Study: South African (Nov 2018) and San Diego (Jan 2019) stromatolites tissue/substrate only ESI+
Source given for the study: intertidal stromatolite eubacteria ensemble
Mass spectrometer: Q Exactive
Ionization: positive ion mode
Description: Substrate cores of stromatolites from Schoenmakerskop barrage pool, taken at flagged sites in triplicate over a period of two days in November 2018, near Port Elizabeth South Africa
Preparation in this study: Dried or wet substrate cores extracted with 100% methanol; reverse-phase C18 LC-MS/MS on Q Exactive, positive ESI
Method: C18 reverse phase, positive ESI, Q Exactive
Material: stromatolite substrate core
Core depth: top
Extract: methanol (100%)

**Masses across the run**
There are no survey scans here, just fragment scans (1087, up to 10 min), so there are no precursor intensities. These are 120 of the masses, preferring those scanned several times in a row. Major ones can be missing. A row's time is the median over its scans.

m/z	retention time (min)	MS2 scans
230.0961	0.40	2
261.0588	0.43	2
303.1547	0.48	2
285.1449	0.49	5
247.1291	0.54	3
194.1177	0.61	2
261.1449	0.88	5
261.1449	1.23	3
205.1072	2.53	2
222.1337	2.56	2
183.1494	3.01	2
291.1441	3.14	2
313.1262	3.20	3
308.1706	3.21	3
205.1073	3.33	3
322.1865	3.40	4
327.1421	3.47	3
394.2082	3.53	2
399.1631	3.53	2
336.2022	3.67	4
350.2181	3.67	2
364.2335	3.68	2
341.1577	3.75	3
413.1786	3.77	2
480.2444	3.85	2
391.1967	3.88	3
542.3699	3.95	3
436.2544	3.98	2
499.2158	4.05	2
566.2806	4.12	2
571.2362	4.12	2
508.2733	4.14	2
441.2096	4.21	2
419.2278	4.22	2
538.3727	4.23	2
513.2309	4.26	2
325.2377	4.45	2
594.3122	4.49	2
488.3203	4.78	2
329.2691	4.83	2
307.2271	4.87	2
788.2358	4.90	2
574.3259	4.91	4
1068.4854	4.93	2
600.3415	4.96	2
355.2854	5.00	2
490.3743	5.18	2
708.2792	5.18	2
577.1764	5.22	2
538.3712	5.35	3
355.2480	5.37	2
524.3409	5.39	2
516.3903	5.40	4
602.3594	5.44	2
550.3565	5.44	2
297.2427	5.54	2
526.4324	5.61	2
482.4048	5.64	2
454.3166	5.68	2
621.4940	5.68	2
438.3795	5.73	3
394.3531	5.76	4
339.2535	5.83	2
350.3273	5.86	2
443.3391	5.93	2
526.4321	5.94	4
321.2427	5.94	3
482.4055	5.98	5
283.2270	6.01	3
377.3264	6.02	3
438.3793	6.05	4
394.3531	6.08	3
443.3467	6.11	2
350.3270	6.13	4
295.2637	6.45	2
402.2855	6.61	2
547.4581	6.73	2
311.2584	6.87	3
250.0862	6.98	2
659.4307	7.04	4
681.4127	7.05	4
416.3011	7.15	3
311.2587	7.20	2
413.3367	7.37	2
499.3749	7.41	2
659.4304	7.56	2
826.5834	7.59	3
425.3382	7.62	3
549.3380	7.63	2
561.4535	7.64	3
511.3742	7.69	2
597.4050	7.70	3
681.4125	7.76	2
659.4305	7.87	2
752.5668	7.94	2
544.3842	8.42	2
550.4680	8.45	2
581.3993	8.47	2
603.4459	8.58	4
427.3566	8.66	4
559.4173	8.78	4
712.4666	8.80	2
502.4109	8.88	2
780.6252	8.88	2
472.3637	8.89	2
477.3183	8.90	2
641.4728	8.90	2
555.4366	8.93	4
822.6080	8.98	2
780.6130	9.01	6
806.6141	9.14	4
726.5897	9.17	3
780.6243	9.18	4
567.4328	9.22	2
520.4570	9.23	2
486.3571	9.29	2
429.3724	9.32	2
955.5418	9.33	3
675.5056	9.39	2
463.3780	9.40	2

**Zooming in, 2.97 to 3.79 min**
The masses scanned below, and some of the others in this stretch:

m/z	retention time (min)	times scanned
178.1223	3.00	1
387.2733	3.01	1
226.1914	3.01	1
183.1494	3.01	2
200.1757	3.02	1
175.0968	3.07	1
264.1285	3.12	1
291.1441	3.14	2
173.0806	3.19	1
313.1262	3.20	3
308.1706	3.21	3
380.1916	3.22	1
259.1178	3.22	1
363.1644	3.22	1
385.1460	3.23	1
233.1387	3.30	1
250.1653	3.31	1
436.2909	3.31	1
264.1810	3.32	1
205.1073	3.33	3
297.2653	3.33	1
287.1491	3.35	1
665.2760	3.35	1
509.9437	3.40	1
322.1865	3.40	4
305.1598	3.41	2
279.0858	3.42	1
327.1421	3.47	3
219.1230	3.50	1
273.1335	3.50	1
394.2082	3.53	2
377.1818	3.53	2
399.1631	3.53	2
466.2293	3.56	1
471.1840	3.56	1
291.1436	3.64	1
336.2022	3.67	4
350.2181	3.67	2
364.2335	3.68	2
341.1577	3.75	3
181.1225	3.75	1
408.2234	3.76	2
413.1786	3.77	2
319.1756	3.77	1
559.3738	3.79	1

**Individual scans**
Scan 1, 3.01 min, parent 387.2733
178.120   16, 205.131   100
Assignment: Ion formula probably C20H36N4NaO2+. Estimated probability 0.71.
Fragment ions: 178.120 = C9H17NNaO+ | 205.131 = C10H18N2NaO+ (C10H18N2O lost)

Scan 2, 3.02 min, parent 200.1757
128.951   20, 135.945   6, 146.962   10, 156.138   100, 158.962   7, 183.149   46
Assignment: Ion formula C10H22N3O+; adduct and structure open. Estimated probability 0.97.
Fragment ions: 156.138 = C9H18NO+ (CH4N2 lost) | 183.149 = C10H19N2O+ (NH3 lost)

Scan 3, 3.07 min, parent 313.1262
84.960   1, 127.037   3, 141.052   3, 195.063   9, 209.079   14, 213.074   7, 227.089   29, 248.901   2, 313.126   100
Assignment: C13H22NaO7+; most likely C13H22O7 as [M+Na]+. No structure assigned. Estimated probability 0.98.
Candidates for C13H22O7 [M+Na]+, with the chance of each: COC(=O)CC(C)OC(=O)CC(C)OC(=O)CC(C)O 0.13 | other 0.87
Fragment ions: 127.037 = C4H8NaO3+ (C9H14O4 lost) | 141.052 = C5H10NaO3+ (C8H12O4 lost) | 195.063 = C8H12NaO4+ (C5H10O3 lost) | 209.079 = C9H14NaO4+ (C4H8O3 lost) | 213.074 = C8H14NaO5+ (C5H8O2 lost) | 227.089 = C9H16NaO5+ (C4H6O2 lost) | 313.126 = C13H22NaO7+ (precursor)

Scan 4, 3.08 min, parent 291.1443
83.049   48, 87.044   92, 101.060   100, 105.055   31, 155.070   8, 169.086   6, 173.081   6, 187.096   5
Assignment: Appears at about the same time as scan 3, and together they fit one molecule, C13H22O7, as [M+Na]+ there and [M+H]+ here. So this ion is probably C13H23O7+.
Fragment ions: 83.049 = C5H7O+ | 87.044 = C4H7O2+ | 101.060 = C5H9O2+ (C8H14O5 lost) | 105.055 = C4H9O3+ (C9H14O4 lost) | 155.070 = C8H11O3+ (C5H12O4 lost) | 169.086 = C9H13O3+ (C4H10O4 lost) | 173.081 = C8H13O4+ (C5H10O3 lost) | 187.096 = C9H15O4+ (C4H8O3 lost)

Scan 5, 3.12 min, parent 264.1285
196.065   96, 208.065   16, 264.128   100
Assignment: C12H18N5S+; most likely C12H17N5S as [M+H]+. No structure assigned. Estimated probability 0.98.
Candidates for C12H17N5S [M+H]+, with the chance of each: CSc1nc(NCC=C(C)C)c2ncn(C)c2n1 0.13 | CSc1nc(NCC=C(C)C)c2c(ncn2C)n1 0.06 | other 0.81
Fragment ions: 196.065 = C7H10N5S+ (C5H8 lost) | 208.065 = C8H10N5S+ (C4H8 lost) | 264.128 = C12H18N5S+ (precursor)

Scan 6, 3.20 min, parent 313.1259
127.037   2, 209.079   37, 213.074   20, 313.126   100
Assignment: Tentatively COC(=O)CC(C)OC(=O)CC(C)OC(=O)CC(C)O (C13H22O7, [M+Na]+). Estimated probability 0.61.
Candidates for C13H22O7 [M+Na]+, with the chance of each: COC(=O)CC(C)OC(=O)CC(C)OC(=O)CC(C)O 0.61 | other 0.39
Fragment ions: 127.037 = C4H8NaO3+ (C9H14O4 lost) | 209.079 = C9H14NaO4+ (C4H8O3 lost) | 213.074 = C8H14NaO5+ (C5H8O2 lost) | 313.126 = C13H22NaO7+ (precursor)

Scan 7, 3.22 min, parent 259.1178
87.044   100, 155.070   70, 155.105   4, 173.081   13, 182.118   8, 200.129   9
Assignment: Ion formula C12H19O6+; adduct and structure open. Estimated probability 0.99.
Candidates, with the chance of each: 4,8,12-trimethyl-1,5,9-trioxacyclododecane-2,6,10-trione, CC1CC(=O)OC(C)CC(=O)OC(C)CC(=O)O1 as [M+H]+ 0.35 | 3R-[3R-(3R-Hydroxybutyryloxy)-butyryloxy)buteric acid, CC(O)CC(=O)OC(C)CC(=O)OC(C)CC(=O)O as [M+H-H2O]+ 0.08 | other 0.57
Fragment ions: 87.044 = C4H7O2+ (C8H12O4 lost) | 155.070 = C8H11O3+ (C4H8O3 lost) | 173.081 = C8H13O4+ (C4H6O2 lost)

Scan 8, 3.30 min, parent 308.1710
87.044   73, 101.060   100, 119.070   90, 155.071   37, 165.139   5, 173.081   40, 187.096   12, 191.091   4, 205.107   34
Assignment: Appears at about the same time as scan 6, and together they fit one molecule, C13H22O7, as [M+Na]+ there and [M+NH4]+ here. Tentatively COC(=O)CC(C)OC(=O)CC(C)OC(=O)CC(C)O (C13H22O7, [M+NH4]+). Estimated probability 0.51. Class: Carboxylic acids and derivatives.
Candidates for C13H22O7 [M+NH4]+, with the chance of each: COC(=O)CC(C)OC(=O)CC(C)OC(=O)CC(C)O 0.51 | other 0.49
Fragment ions: 87.044 = C4H7O2+ | 101.060 = C5H9O2+ | 119.070 = C5H11O3+ (C8H15NO4 lost) | 155.071 = C8H11O3+ | 173.081 = C8H13O4+ (C5H13NO3 lost) | 187.096 = C9H15O4+ (C4H11NO3 lost) | 191.091 = C8H15O5+ (C5H11NO2 lost) | 205.107 = C9H17O5+ (C4H9NO2 lost)

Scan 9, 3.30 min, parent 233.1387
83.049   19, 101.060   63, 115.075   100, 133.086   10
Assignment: C11H21O5+; most likely C11H20O5 as [M+H]+. No structure assigned. Estimated probability 0.99.
Fragment ions: 83.049 = C5H7O+ (C6H14O4 lost) | 101.060 = C5H9O2+ (C6H12O3 lost) | 115.075 = C6H11O2+ (C5H10O3 lost) | 133.086 = C6H13O3+ (C5H8O2 lost)

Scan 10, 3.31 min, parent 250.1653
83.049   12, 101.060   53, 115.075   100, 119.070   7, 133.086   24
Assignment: Elutes with scan 9, and together they fit one molecule, C11H20O5, as [M+H]+ there and [M+NH4]+ here. So this ion is probably C11H24NO5+.
Fragment ions: 83.049 = C5H7O+ | 101.060 = C5H9O2+ (C6H15NO3 lost) | 115.075 = C6H11O2+ (C5H13NO3 lost) | 119.070 = C5H11O3+ (C6H13NO2 lost) | 133.086 = C6H13O3+ (C5H11NO2 lost)

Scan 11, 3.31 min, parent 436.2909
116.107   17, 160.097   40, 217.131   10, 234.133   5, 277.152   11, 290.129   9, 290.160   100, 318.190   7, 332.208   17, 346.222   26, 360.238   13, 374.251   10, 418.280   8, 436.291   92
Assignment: Ion formula probably C21H42NO8+. Estimated probability 0.51.
Fragment ions: 116.107 = C6H14NO+ | 160.097 = C7H14NO3+ | 234.133 = C10H20NO5+ | 290.160 = C13H24NO6+ (C8H18O2 lost) | 318.190 = C15H28NO6+ (C6H14O2 lost) | 332.208 = C16H30NO6+ (C5H12O2 lost) | 346.222 = C17H32NO6+ (C4H10O2 lost) | 360.238 = C18H34NO6+ (C3H8O2 lost) | 418.280 = C21H40NO7+ (H2O lost) | 436.291 = C21H42NO8+ (precursor)

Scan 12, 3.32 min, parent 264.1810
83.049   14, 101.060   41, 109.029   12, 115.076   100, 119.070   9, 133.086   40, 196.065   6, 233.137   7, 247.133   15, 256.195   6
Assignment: Ion formula probably C12H26NO5+. Estimated probability 0.67.
Fragment ions: 83.049 = C5H7O+ | 101.060 = C5H9O2+ (C7H17NO3 lost) | 109.029 = C6H5O2+ | 115.076 = C6H11O2+ (C6H15NO3 lost) | 119.070 = C5H11O3+ (C7H15NO2 lost) | 133.086 = C6H13O3+ (C6H13NO2 lost) | 233.137 = C11H21O5+ (CH5N lost)

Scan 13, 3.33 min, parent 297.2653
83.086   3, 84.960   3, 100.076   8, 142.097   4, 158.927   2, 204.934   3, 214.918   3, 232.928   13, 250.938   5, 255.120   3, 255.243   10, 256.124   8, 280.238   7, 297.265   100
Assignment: Precursor loses NH3 to 280.238. By mass alone: 142.097 C6H12N3O+, 100.076 C5H10NO+, 83.086 C6H11+.

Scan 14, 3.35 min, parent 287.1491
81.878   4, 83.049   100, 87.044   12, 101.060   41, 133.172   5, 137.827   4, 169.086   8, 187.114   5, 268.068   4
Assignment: Ion formula C14H23O6+; adduct and structure open. Estimated probability 0.99.
Fragment ions: 83.049 = C5H7O+ | 87.044 = C4H7O2+ | 101.060 = C5H9O2+ (C9H14O4 lost) | 169.086 = C9H13O3+ (C5H10O3 lost)

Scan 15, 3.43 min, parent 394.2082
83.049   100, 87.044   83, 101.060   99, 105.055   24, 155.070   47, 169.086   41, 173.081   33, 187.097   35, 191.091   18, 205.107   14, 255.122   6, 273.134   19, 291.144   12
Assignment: C17H32NO9+; most likely C17H28O9 as [M+NH4]+. No structure assigned. Estimated probability 1.00. Class: Carboxylic acids and derivatives.
Candidates for C17H28O9 [M+NH4]+, with the chance of each: CCC(O)CC(=O)OC(C)CC(=O)OC(C)CC(=O)OC(C)CC(=O)O (in silico) 0.09 | COC(=O)CC(C)OC(=O)CC(C)OC(=O)CC(C)OC(=O)CC(C)O (in silico) 0.03 | other 0.88
Fragment ions: 83.049 = C5H7O+ | 87.044 = C4H7O2+ | 101.060 = C5H9O2+ | 105.055 = C4H9O3+ | 155.070 = C8H11O3+ | 169.086 = C9H13O3+ | 173.081 = C8H13O4+ | 187.097 = C9H15O4+ | 191.091 = C8H15O5+ | 205.107 = C9H17O5+ (C8H15NO4 lost) | 273.134 = C13H21O6+ (C4H11NO3 lost) | 291.144 = C13H23O7+ (C4H9NO2 lost)

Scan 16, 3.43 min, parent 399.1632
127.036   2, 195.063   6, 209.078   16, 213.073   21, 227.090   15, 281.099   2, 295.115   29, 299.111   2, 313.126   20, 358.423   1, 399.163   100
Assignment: Comes out with scan 15, and together they fit one molecule, C17H28O9, as [M+NH4]+ there and [M+Na]+ here. The ion is then C17H28NaO9+.
Candidates for C17H28O9 [M+Na]+, with the chance of each: COC(=O)CC(C)OC(=O)CC(C)OC(=O)CC(C)OC(=O)CC(C)O (in silico) 0.20 | other 0.80
Fragment ions: 127.036 = C4H8NaO3+ | 195.063 = C8H12NaO4+ | 209.078 = C9H14NaO4+ (C8H14O5 lost) | 213.073 = C8H14NaO5+ (C9H14O4 lost) | 227.090 = C9H16NaO5+ (C8H12O4 lost) | 281.099 = C12H18NaO6+ (C5H10O3 lost) | 295.115 = C13H20NaO6+ (C4H8O3 lost) | 299.111 = C12H20NaO7+ (C5H8O2 lost) | 313.126 = C13H22NaO7+ (C4H6O2 lost) | 399.163 = C17H28NaO9+ (precursor)

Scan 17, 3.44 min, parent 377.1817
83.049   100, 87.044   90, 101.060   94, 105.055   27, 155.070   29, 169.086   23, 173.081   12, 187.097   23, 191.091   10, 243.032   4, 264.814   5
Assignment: Appears at about the same time as scan 15, and the two masses fit one molecule, C17H28O9, as [M+NH4]+ there and [M+H]+ here. The ion is then C17H29O9+.
Fragment ions: 83.049 = C5H7O+ | 87.044 = C4H7O2+ | 101.060 = C5H9O2+ | 105.055 = C4H9O3+ | 155.070 = C8H11O3+ | 169.086 = C9H13O3+ | 173.081 = C8H13O4+ | 187.097 = C9H15O4+ (C8H14O5 lost) | 191.091 = C8H15O5+ (C9H14O4 lost)

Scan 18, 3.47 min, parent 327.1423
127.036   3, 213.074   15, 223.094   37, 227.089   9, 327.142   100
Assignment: C14H24NaO7+; most likely C14H24O7 as [M+Na]+. No structure assigned. Estimated probability 0.97.
Candidates for C14H24O7 [M+Na]+, with the chance of each: CCOC(=O)CC(C)OC(=O)CC(C)OC(=O)CC(C)O 0.23 | 6-[4-(4-hydroxybutanoyloxy)butanoyloxy]hexanoic acid, O=C(O)CCCCCOC(=O)CCCOC(=O)CCCO 0.03 | other 0.74
Fragment ions: 127.036 = C4H8NaO3+ | 213.074 = C8H14NaO5+ (C6H10O2 lost) | 223.094 = C10H16NaO4+ (C4H8O3 lost) | 227.089 = C9H16NaO5+ (C5H8O2 lost) | 327.142 = C14H24NaO7+ (precursor)

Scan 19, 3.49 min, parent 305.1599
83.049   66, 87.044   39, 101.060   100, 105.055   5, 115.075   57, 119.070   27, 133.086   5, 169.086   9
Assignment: Appears at about the same time as scan 18, and together they fit one molecule, C14H24O7, as [M+Na]+ there and [M+H]+ here. The ion is then C14H25O7+.
Fragment ions: 83.049 = C5H7O+ | 87.044 = C4H7O2+ | 101.060 = C5H9O2+ | 105.055 = C4H9O3+ | 115.075 = C6H11O2+ (C8H14O5 lost) | 119.070 = C5H11O3+ (C9H14O4 lost) | 133.086 = C6H13O3+ (C8H12O4 lost) | 169.086 = C9H13O3+ (C5H12O4 lost)

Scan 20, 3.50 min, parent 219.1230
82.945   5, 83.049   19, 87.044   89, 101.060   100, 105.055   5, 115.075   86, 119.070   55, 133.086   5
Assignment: Ion formula C10H19O5+; adduct and structure open. Estimated probability 1.00.
Fragment ions: 83.049 = C5H7O+ (C5H12O4 lost) | 87.044 = C4H7O2+ (C6H12O3 lost) | 101.060 = C5H9O2+ (C5H10O3 lost) | 105.055 = C4H9O3+ (C6H10O2 lost) | 115.075 = C6H11O2+ (C4H8O3 lost) | 119.070 = C5H11O3+ (C5H8O2 lost) | 133.086 = C6H13O3+ (C4H6O2 lost)

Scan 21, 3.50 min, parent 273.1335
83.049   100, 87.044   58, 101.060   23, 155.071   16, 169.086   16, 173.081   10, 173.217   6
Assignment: C13H21O6+; most likely C13H20O6 as [M+H]+. No structure assigned. Estimated probability 0.83.
Candidates for C13H20O6 [M+H]+, with the chance of each: CC1CCC(=O)OC(C)CC(=O)OC(C)CC(=O)O1 (in silico) 0.16 | CCC1CC(=O)OC(C)CC(=O)OC(C)CC(=O)O1 0.08 | other 0.76
Fragment ions: 83.049 = C5H7O+ (C8H14O5 lost) | 87.044 = C4H7O2+ (C9H14O4 lost) | 101.060 = C5H9O2+ (C8H12O4 lost) | 155.071 = C8H11O3+ (C5H10O3 lost) | 169.086 = C9H13O3+ (C4H8O3 lost) | 173.081 = C8H13O4+ (C5H8O2 lost)

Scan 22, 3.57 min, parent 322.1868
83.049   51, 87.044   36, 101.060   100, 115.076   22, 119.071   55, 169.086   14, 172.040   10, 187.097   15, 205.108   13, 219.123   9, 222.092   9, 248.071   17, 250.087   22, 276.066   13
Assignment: Elutes with scan 18, and together they fit one molecule, C14H24O7, as [M+Na]+ there and [M+NH4]+ here. That would make the ion C14H28NO7+.
Fragment ions: 83.049 = C5H7O+ | 87.044 = C4H7O2+ | 101.060 = C5H9O2+ | 115.076 = C6H11O2+ | 119.071 = C5H11O3+ | 169.086 = C9H13O3+ | 187.097 = C9H15O4+ (C5H13NO3 lost) | 205.108 = C9H17O5+ (C5H11NO2 lost) | 219.123 = C10H19O5+ (C4H9NO2 lost)

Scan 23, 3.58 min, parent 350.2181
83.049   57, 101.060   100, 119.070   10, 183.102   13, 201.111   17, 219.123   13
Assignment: C16H32NO7+; most likely C16H28O7 as [M+NH4]+. No structure assigned. A better scan would help confirm this. Estimated probability 0.87.
Fragment ions: 83.049 = C5H7O+ | 101.060 = C5H9O2+ | 119.070 = C5H11O3+ | 183.102 = C10H15O3+ | 201.111 = C10H17O4+ (C6H15NO3 lost) | 219.123 = C10H19O5+ (C6H13NO2 lost)

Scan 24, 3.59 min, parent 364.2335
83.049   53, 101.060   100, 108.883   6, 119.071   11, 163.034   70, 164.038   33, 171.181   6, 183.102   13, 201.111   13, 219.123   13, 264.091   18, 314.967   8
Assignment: Ion formula probably C17H34NO7+. Estimated probability 0.54.
Fragment ions: 83.049 = C5H7O+ | 101.060 = C5H9O2+ | 119.071 = C5H11O3+ | 183.102 = C10H15O3+ | 219.123 = C10H19O5+ (C7H15NO2 lost)

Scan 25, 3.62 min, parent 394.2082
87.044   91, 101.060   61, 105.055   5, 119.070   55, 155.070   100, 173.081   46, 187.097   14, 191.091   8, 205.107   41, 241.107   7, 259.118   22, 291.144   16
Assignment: C17H32NO9+; most likely C17H28O9 as [M+NH4]+. No structure assigned. Estimated probability 0.89. Class: Carboxylic acids and derivatives.
Candidates for C17H28O9 [M+NH4]+, with the chance of each: COC(=O)CC(C)OC(=O)CC(C)OC(=O)CC(C)OC(=O)CC(C)O (in silico) 0.18 | other 0.82
Fragment ions: 87.044 = C4H7O2+ | 101.060 = C5H9O2+ | 105.055 = C4H9O3+ | 119.070 = C5H11O3+ | 155.070 = C8H11O3+ | 173.081 = C8H13O4+ | 187.097 = C9H15O4+ | 191.091 = C8H15O5+ | 205.107 = C9H17O5+ (C8H15NO4 lost) | 259.118 = C12H19O6+ (C5H13NO3 lost) | 291.144 = C13H23O7+ (C4H9NO2 lost)

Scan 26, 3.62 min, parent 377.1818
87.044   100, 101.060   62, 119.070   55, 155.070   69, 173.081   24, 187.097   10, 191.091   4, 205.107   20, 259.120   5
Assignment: Comes out with scan 15, and the two masses fit one molecule, C17H28O9, as [M+NH4]+ there and [M+H]+ here. That would make the ion C17H29O9+.
Fragment ions: 87.044 = C4H7O2+ | 101.060 = C5H9O2+ | 119.070 = C5H11O3+ | 155.070 = C8H11O3+ | 173.081 = C8H13O4+ | 187.097 = C9H15O4+ (C8H14O5 lost) | 191.091 = C8H15O5+ (C9H14O4 lost) | 205.107 = C9H17O5+ (C8H12O4 lost)

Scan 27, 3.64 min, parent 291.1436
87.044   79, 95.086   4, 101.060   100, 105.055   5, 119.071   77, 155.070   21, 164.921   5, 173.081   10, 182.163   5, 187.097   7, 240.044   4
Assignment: C13H23O7+; most likely C13H22O7 as [M+H]+. No structure assigned. Estimated probability 0.99.
Candidates for C13H22O7 [M+H]+, with the chance of each: COC(=O)CC(C)OC(=O)CC(C)OC(=O)CC(C)O 0.18 | other 0.82
Fragment ions: 87.044 = C4H7O2+ | 95.086 = C7H11+ (C6H12O7 lost) | 101.060 = C5H9O2+ (C8H14O5 lost) | 105.055 = C4H9O3+ (C9H14O4 lost) | 119.071 = C5H11O3+ (C8H12O4 lost) | 155.070 = C8H11O3+ (C5H12O4 lost) | 173.081 = C8H13O4+ (C5H10O3 lost) | 187.097 = C9H15O4+ (C4H8O3 lost)

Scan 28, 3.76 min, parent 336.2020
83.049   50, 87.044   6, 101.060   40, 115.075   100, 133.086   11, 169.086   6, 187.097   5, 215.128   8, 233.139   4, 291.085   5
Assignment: C15H30NO7+; most likely C15H26O7 as [M+NH4]+. No structure assigned. Estimated probability 0.98.
Fragment ions: 83.049 = C5H7O+ | 87.044 = C4H7O2+ | 101.060 = C5H9O2+ | 115.075 = C6H11O2+ | 133.086 = C6H13O3+ | 169.086 = C9H13O3+ | 187.097 = C9H15O4+ (C6H15NO3 lost) | 215.128 = C11H19O4+ (C4H11NO3 lost) | 233.139 = C11H21O5+ (C4H9NO2 lost)

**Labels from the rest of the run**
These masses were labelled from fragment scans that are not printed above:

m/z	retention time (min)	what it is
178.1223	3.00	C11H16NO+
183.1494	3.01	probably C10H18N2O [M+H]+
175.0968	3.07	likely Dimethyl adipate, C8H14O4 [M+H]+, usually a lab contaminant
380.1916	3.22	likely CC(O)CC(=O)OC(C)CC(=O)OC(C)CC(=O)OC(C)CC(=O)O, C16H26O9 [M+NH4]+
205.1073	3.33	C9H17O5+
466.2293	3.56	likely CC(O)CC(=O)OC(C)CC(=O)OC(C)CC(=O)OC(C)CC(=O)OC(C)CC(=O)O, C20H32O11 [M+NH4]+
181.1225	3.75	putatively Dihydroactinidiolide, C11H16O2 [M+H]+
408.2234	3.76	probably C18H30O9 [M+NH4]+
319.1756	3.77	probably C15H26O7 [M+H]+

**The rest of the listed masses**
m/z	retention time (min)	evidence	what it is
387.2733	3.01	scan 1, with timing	probably [2M+Na]+ of the molecule that gives 183.1494 (C10H18N2O)
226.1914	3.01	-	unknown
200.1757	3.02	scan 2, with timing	probably [M+NH4]+ of the molecule that gives 183.1494 (C10H18N2O)
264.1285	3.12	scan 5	probably C12H17N5S [M+H]+
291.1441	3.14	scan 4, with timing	probably [M+H]+ of the molecule that gives 308.1706 (tentatively COC(=O)CC(C)OC(=O)CC(C)OC(=O)CC(C)O)
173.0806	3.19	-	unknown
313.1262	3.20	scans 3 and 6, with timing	probably [M+Na]+ of the molecule that gives 308.1706 (tentatively COC(=O)CC(C)OC(=O)CC(C)OC(=O)CC(C)O)
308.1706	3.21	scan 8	tentatively COC(=O)CC(C)OC(=O)CC(C)OC(=O)CC(C)O, C13H22O7 [M+NH4]+
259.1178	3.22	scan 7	C12H19O6+
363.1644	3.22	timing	probably [M+H]+ of the molecule that gives 380.1916 (C16H26O9)
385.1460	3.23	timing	probably [M+Na]+ of the molecule that gives 380.1916 (C16H26O9)
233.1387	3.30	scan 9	probably C11H20O5 [M+H]+
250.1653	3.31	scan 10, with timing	probably [M+NH4]+ of the molecule that gives 233.1387 (C11H20O5)
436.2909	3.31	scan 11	tentatively C21H42NO8+
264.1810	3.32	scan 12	tentatively C12H26NO5+
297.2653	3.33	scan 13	unknown
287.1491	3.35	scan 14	C14H23O6+
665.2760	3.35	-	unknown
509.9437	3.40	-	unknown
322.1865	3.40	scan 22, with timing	probably [M+NH4]+ of the molecule that gives 305.1598 (C14H24O7)
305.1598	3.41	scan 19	probably C14H24O7 [M+H]+
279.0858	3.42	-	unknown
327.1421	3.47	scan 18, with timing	probably [M+Na]+ of the molecule that gives 305.1598 (C14H24O7)
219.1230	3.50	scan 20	C10H19O5+
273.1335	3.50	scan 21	probably C13H20O6 [M+H]+
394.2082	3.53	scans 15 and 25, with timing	probably [M+NH4]+ of the molecule that gives 377.1818 (C17H28O9)
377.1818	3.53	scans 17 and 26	probably C17H28O9 [M+H]+
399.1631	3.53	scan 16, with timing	probably [M+Na]+ of the molecule that gives 377.1818 (C17H28O9)
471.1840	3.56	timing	probably [M+Na]+ of the molecule that gives 466.2293 (C20H32O11)
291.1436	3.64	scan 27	probably C13H22O7 [M+H]+
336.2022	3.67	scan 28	probably C15H26O7 [M+NH4]+
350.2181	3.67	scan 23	probably C16H28O7 [M+NH4]+
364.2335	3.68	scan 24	tentatively C17H34NO7+
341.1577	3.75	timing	probably [M+Na]+ of the molecule that gives 336.2022 (C15H26O7)
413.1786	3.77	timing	probably [M+Na]+ of the molecule that gives 408.2234 (C18H30O9)
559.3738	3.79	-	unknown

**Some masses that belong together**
- At 3.01 min, 3 masses probably come from one molecule, C10H18N2O: 183.1494 [M+H]+, 200.1757 [M+NH4]+ and 387.2733 [2M+Na]+.
- At 3.21 min, 3 masses probably come from one molecule, tentatively COC(=O)CC(C)OC(=O)CC(C)OC(=O)CC(C)O (C13H22O7): 308.1706 [M+NH4]+, 291.1441 [M+H]+ and 313.1262 [M+Na]+.
- At 3.22 min, 3 masses probably come from one molecule, likely CC(O)CC(=O)OC(C)CC(=O)OC(C)CC(=O)OC(C)CC(=O)O (C16H26O9): 380.1916 [M+NH4]+, 363.1644 [M+H]+ and 385.1460 [M+Na]+.
- At 3.30 min, 2 masses probably come from one molecule, C11H20O5: 233.1387 [M+H]+ and 250.1653 [M+NH4]+.
- At 3.41 min, 3 masses probably come from one molecule, C14H24O7: 305.1598 [M+H]+, 327.1421 [M+Na]+ and 322.1865 [M+NH4]+.
- At 3.53 min, 3 masses probably come from one molecule, C17H28O9: 377.1818 [M+H]+, 399.1631 [M+Na]+ and 394.2082 [M+NH4]+.
- At 3.56 min, 2 masses probably come from one molecule, likely CC(O)CC(=O)OC(C)CC(=O)OC(C)CC(=O)OC(C)CC(=O)OC(C)CC(=O)O (C20H32O11): 466.2293 [M+NH4]+ and 471.1840 [M+Na]+.
- At 3.67 min, 2 masses probably come from one molecule, C15H26O7: 336.2022 [M+NH4]+ and 341.1577 [M+Na]+.
- At 3.76 min, 2 masses probably come from one molecule, C18H30O9: 408.2234 [M+NH4]+ and 413.1786 [M+Na]+.